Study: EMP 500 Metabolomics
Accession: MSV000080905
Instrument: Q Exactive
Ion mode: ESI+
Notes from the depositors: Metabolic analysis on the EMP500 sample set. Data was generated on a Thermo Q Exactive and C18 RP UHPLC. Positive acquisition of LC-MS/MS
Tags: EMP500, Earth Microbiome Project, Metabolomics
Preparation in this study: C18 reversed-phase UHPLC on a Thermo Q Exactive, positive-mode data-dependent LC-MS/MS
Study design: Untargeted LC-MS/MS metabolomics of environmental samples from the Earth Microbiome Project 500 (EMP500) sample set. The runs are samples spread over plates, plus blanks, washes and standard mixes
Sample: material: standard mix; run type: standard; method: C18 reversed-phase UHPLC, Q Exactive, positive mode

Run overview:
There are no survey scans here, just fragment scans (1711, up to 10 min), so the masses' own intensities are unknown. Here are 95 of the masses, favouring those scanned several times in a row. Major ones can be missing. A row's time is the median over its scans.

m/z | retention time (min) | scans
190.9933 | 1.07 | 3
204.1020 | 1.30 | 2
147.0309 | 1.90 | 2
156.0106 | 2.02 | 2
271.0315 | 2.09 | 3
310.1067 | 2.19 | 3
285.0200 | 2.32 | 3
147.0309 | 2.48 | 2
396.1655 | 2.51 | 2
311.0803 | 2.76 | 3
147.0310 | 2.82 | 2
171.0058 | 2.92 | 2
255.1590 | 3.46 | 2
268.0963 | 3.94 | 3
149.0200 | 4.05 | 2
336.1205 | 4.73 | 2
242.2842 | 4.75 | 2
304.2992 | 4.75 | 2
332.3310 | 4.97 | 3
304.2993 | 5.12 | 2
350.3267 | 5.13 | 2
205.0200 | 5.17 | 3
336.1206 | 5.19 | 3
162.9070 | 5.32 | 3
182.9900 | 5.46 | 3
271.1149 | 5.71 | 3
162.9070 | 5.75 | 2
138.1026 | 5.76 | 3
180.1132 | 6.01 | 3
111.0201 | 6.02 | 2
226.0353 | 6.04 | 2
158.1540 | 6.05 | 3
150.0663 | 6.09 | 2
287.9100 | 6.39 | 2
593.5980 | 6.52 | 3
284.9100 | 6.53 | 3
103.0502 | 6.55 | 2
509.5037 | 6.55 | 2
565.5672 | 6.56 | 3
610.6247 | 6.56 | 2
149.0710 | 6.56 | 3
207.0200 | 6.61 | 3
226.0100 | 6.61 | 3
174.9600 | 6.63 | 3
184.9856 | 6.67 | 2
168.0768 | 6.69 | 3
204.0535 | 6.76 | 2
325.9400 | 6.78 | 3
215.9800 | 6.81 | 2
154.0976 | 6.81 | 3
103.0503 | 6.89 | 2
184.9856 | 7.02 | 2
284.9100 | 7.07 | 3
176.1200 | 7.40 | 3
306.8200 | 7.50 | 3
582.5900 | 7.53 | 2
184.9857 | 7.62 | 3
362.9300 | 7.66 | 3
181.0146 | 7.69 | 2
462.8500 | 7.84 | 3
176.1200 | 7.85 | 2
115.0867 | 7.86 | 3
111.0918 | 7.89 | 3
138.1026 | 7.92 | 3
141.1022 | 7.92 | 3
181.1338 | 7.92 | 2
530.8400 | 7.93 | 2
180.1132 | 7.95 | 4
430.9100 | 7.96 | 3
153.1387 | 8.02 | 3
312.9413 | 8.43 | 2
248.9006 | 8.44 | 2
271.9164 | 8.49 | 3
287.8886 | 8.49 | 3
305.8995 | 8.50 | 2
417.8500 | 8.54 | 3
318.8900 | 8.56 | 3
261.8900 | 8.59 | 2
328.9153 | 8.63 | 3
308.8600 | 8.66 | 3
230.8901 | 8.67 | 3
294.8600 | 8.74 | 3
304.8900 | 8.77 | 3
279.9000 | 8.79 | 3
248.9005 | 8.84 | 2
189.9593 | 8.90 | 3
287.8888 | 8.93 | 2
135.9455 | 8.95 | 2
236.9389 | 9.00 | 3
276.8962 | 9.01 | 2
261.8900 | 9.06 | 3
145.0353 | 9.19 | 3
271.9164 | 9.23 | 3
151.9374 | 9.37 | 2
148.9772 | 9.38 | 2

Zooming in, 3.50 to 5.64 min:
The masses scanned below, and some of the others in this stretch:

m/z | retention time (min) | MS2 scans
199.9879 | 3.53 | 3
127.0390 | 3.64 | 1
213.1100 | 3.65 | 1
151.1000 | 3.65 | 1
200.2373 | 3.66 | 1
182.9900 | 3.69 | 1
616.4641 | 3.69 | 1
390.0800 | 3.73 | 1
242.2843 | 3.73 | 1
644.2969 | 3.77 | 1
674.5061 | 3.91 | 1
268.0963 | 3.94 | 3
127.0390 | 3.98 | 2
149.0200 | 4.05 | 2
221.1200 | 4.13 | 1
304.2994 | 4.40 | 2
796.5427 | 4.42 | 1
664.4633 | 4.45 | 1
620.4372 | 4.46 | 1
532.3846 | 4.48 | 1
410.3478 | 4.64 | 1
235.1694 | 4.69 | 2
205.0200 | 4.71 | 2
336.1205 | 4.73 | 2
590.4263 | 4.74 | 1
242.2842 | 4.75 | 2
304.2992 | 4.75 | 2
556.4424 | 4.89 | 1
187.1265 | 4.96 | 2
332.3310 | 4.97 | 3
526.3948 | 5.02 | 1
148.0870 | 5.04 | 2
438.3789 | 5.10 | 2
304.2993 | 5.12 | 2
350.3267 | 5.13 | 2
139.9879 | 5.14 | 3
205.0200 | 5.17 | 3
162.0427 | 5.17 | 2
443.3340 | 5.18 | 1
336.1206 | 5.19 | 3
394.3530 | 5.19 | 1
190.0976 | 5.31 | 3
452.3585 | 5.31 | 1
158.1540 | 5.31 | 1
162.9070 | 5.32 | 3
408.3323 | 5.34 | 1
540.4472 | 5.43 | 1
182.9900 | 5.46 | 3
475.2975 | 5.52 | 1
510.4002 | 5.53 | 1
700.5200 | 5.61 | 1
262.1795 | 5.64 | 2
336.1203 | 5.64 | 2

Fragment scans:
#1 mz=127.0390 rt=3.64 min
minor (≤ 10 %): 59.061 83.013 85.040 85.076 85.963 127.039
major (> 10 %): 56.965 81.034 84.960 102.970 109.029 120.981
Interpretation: Tentative composition C6H7O3+. Much of the strong signal is not assigned to this ion.

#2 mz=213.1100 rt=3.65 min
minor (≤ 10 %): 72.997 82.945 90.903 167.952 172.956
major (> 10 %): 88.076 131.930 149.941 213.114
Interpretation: Likely inorganic or metal-containing ion. Confidence 0.80.

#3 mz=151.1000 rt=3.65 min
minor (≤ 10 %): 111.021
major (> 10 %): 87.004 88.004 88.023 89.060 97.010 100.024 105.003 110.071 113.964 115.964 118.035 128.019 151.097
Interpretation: Unknown.

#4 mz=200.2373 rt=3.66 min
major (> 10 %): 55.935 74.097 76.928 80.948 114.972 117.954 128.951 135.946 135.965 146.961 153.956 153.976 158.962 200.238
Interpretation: Tentative composition C13H30N+. Much of the strong signal is not assigned to this ion.

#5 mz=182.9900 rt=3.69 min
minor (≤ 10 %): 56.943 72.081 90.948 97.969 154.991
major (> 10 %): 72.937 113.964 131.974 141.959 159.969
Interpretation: Likely inorganic or metal-containing ion. Confidence 0.80.

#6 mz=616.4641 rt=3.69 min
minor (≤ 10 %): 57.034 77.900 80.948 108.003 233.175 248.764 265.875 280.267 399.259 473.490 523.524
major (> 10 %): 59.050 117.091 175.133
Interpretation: Likely PPG (10), CC(O)COC(C)COC(C)COC(C)COC(C)COC(C)COC(C)COC(C)COC(C)COC(C)CO (C30H62O11, [M+NH4]+). Confidence 0.80.
Possible structures for C30H62O11 [M+NH4]+ (probability):
  PPG (10), CC(O)COC(C)COC(C)COC(C)COC(C)COC(C)COC(C)COC(C)COC(C)COC(C)CO, p=80%
  CC(O)COC(C)COC(C)COC(C)COC(C)COCC(C)OCC(C)OCC(C)OCC(C)OCC(C)O, p=6%
  other, p=14%
Fragment ions:
  57.034: C3H5O+
  59.050: C3H7O+
  117.091: C6H13O2+
  175.133: C9H19O3+

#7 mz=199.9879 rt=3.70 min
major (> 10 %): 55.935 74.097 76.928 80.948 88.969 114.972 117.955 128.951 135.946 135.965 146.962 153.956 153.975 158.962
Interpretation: Likely inorganic or metal-containing ion. Confidence 0.80.

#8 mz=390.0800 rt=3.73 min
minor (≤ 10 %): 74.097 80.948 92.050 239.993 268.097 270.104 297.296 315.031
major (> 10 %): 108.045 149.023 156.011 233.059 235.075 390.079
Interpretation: By mass alone: 108.045 C6H6NO+, 92.050 C6H6N+, 74.097 C4H12N+.

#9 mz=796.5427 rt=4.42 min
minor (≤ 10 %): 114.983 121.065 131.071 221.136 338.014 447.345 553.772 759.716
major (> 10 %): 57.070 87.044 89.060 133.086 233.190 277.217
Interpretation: Likely formula C40H74O14 ([M+NH4]+, ion C40H78NO14+). Confidence 0.94.
Possible structures for C40H74O14 [M+NH4]+ (probability):
  Triton X-100.13, CC(C)(C)CC(C)(C)c1ccc(OCCOCCOCCOCCOCCOCCOCCOCCOCCOCCOCCOCCOCCO)cc1, p=48%
  CCCCCCCCc1ccc(OCCOCCOCCOCCOCCOCCOCCOCCOCCOCCOCCOCCOCCO)cc1, p=15%
  other, p=37%
Fragment ions:
  57.070: C4H9+
  87.044: C4H7O2+
  89.060: C4H9O2+
  121.065: C8H9O+
  131.071: C6H11O3+
  133.086: C6H13O3+
  233.190: C16H25O+
  277.217: C18H29O2+

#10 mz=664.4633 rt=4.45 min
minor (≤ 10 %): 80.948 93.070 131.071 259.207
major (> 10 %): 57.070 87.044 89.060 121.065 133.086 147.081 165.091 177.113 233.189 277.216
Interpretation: Likely formula C34H62O11 ([M+NH4]+, ion C34H66NO11+). Confidence 0.98.
Possible structures for C34H62O11 [M+NH4]+ (probability):
  Oxtoxynol-10, CC(C)(C)CC(C)(C)c1ccc(OCCOCCOCCOCCOCCOCCOCCOCCOCCOCCO)cc1, p=48%
  CCCCCCCCc1ccc(OCCOCCOCCOCCOCCOCCOCCOCCOCCOCCO)cc1, p=10%
  other, p=42%
Fragment ions:
  57.070: C4H9+
  87.044: C4H7O2+
  89.060: C4H9O2+
  121.065: C8H9O+
  131.071: C6H11O3+
  133.086: C6H13O3+
  147.081: C10H11O+
  165.091: C10H13O2+
  177.113: C8H17O4+
  233.189: C16H25O+
  277.216: C18H29O2+

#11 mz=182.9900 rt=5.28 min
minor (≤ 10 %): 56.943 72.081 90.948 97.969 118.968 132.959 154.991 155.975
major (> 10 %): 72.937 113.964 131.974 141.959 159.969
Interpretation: Likely inorganic or metal-containing ion. Confidence 0.80.

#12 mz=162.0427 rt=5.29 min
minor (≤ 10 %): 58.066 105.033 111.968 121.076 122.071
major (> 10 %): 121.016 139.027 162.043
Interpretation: Likely calcium adduct ion: CaC2H10N4O2+. Confidence 0.67.

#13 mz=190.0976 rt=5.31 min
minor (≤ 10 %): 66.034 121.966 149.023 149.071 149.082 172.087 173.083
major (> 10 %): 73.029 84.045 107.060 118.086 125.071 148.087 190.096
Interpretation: Mass differences fit C2H2O to 148.087. By mass alone: 172.087 C10H10N3+, 149.082 C7H9N4+, 107.060 C6H7N2+, 84.045 C4H6NO+, 66.034 C4H4N+. Commonly read as 84.045 (glutamate or glutamine fragment), though other structures fit.

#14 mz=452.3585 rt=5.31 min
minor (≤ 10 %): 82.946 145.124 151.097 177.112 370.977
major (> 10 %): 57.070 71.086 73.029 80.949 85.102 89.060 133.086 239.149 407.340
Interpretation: Likely formula C23H46O7 ([M+NH4]+, ion C23H50NO7+). Confidence 0.87. Likely class: Carboxylic acids and derivatives.
Possible structures for C23H46O7 [M+NH4]+ (probability):
  CCCCCCCCCCCCOCCOCCOCCOCCOCCOC=O (in silico), p=9%
  C=CCCCCCCCCCOCCOCCOCCOCCOCCOCCO, p=7%
  other, p=84%
Fragment ions:
  57.070: C4H9+
  71.086: C5H11+
  73.029: C3H5O2+
  85.102: C6H13+
  89.060: C4H9O2+
  133.086: C6H13O3+
  151.097: C6H15O4+
  177.112: C8H17O4+
  239.149: C10H23O6+

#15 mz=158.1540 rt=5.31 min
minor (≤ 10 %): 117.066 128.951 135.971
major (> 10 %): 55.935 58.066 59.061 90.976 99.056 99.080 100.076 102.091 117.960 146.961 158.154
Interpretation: Tentative composition C9H20NO+.

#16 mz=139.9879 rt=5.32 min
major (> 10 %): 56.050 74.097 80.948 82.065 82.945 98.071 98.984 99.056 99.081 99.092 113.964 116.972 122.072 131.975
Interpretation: Likely inorganic or metal-containing ion. This scan alone may not settle the call. Confidence 0.78.

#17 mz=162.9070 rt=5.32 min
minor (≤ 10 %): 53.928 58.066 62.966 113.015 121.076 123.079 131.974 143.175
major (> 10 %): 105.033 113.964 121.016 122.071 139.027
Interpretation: No annotation.

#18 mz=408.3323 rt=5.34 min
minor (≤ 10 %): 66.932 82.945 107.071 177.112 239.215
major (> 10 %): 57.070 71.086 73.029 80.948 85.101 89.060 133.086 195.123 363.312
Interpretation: Tentatively 2-[2-[2-(2-dodecoxyethoxy)ethoxy]ethoxy]ethyl formate, CCCCCCCCCCCCOCCOCCOCCOCCOC=O or a related isomer (C21H42O6, [M+NH4]+). Confidence 0.70.
Fragment ions:
  57.070: C4H9+
  71.086: C5H11+
  73.029: C3H5O2+
  85.101: C6H13+
  107.071: C4H11O3+
  195.123: C8H19O5+
  363.312: C20H43O5+ (loss of CH3NO)

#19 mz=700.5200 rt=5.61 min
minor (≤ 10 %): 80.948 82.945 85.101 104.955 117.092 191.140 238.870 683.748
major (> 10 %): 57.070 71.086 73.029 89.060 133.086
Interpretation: Likely formula C35H70O12 ([M+NH4]+, ion C35H74NO12+). Confidence 0.94.
Possible structures for C35H70O12 [M+NH4]+ (probability):
  CCCCCCCCCCCCOCCOCCOCCOCCOCCOCCOCCOCCOCCOCCC(=O)OCC, p=10%
  CCCCCCCCCCCCCOCCOCCOCCOCCOCCOCCOCCOCCOCCOCCC(=O)OC, p=7%
  other, p=83%
Fragment ions:
  57.070: C4H9+
  71.086: C5H11+
  73.029: C3H5O2+
  85.101: C6H13+
  89.060: C4H9O2+
  117.092: C6H13O2+
  133.086: C6H13O3+

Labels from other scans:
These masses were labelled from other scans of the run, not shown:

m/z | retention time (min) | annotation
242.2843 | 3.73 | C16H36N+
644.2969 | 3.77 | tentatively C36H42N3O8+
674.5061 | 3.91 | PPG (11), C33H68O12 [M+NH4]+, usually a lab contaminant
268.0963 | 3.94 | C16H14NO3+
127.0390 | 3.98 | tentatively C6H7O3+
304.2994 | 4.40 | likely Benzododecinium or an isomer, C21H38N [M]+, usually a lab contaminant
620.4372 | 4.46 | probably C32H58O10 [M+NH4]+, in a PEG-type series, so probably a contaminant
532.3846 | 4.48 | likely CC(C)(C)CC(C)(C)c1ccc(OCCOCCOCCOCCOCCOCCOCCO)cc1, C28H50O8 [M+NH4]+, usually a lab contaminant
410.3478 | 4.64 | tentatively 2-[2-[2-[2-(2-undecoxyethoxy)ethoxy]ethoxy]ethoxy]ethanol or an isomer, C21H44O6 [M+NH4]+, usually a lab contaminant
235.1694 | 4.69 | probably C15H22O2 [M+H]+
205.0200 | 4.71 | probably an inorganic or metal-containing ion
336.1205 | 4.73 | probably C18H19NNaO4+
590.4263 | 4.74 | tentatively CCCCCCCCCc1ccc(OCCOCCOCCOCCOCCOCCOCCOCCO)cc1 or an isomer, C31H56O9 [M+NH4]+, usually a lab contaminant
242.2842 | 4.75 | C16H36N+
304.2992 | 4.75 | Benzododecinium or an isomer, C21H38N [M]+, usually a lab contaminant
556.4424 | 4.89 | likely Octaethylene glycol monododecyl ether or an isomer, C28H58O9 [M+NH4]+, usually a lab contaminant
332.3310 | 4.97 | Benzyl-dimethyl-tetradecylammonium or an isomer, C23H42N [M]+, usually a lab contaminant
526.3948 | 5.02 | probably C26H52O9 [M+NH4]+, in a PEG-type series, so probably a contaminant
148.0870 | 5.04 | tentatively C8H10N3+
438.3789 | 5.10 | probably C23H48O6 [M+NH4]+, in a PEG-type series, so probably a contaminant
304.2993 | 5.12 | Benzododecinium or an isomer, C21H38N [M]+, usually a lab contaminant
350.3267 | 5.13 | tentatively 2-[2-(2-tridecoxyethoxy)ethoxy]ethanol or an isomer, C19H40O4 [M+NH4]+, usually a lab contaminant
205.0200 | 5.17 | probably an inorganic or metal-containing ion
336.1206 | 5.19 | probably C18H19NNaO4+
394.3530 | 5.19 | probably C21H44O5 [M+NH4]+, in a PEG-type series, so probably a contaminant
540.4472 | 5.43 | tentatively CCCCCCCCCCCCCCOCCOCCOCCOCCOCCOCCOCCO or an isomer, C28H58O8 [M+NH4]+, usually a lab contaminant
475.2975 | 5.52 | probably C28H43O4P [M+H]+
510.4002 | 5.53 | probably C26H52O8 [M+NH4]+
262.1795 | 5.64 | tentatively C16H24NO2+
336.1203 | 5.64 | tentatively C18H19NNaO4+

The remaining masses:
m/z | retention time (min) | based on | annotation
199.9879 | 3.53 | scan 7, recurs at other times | probably an inorganic or metal-containing ion (perhaps background, or a peak's tail)
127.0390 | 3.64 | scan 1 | tentatively C6H7O3+ (the spectrum may be mixed)
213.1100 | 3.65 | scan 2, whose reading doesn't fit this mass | unassigned
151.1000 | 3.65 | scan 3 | unassigned
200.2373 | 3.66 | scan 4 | tentatively C13H30N+ (the spectrum may be mixed)
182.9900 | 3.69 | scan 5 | probably an inorganic or metal-containing ion
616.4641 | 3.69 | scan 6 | likely PPG (10), C30H62O11 [M+NH4]+, usually a lab contaminant
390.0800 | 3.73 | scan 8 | unassigned
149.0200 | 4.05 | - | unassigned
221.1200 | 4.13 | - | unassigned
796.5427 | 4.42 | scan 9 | probably C40H74O14 [M+NH4]+
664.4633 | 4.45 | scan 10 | probably C34H62O11 [M+NH4]+, in a PEG-type series, so probably a contaminant
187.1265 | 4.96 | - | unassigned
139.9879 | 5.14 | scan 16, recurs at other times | probably an inorganic or metal-containing ion (perhaps background, or a peak's tail)
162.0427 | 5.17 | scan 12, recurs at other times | probably a calcium adduct ion (perhaps background, or a peak's tail)
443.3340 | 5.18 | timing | probably [M+Na]+ of the molecule that gives 438.3789 (C23H48O6), in a PEG-type series, so probably a contaminant
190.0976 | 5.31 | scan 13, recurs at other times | unassigned (perhaps background, or a peak's tail)
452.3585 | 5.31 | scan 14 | probably C23H46O7 [M+NH4]+, in a PEG-type series, so probably a contaminant
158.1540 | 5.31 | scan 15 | tentatively C9H20NO+
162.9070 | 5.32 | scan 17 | unassigned
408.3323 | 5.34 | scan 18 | tentatively 2-[2-[2-(2-dodecoxyethoxy)ethoxy]ethoxy]ethyl formate or an isomer, C21H42O6 [M+NH4]+, usually a lab contaminant
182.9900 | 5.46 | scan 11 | probably an inorganic or metal-containing ion
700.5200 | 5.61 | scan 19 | probably C35H70O12 [M+NH4]+

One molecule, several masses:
- At 5.10 min, 2 masses probably come from one molecule, C23H48O6, in a PEG-type series, so probably a contaminant: 438.3789 [M+NH4]+ and 443.3340 [M+Na]+.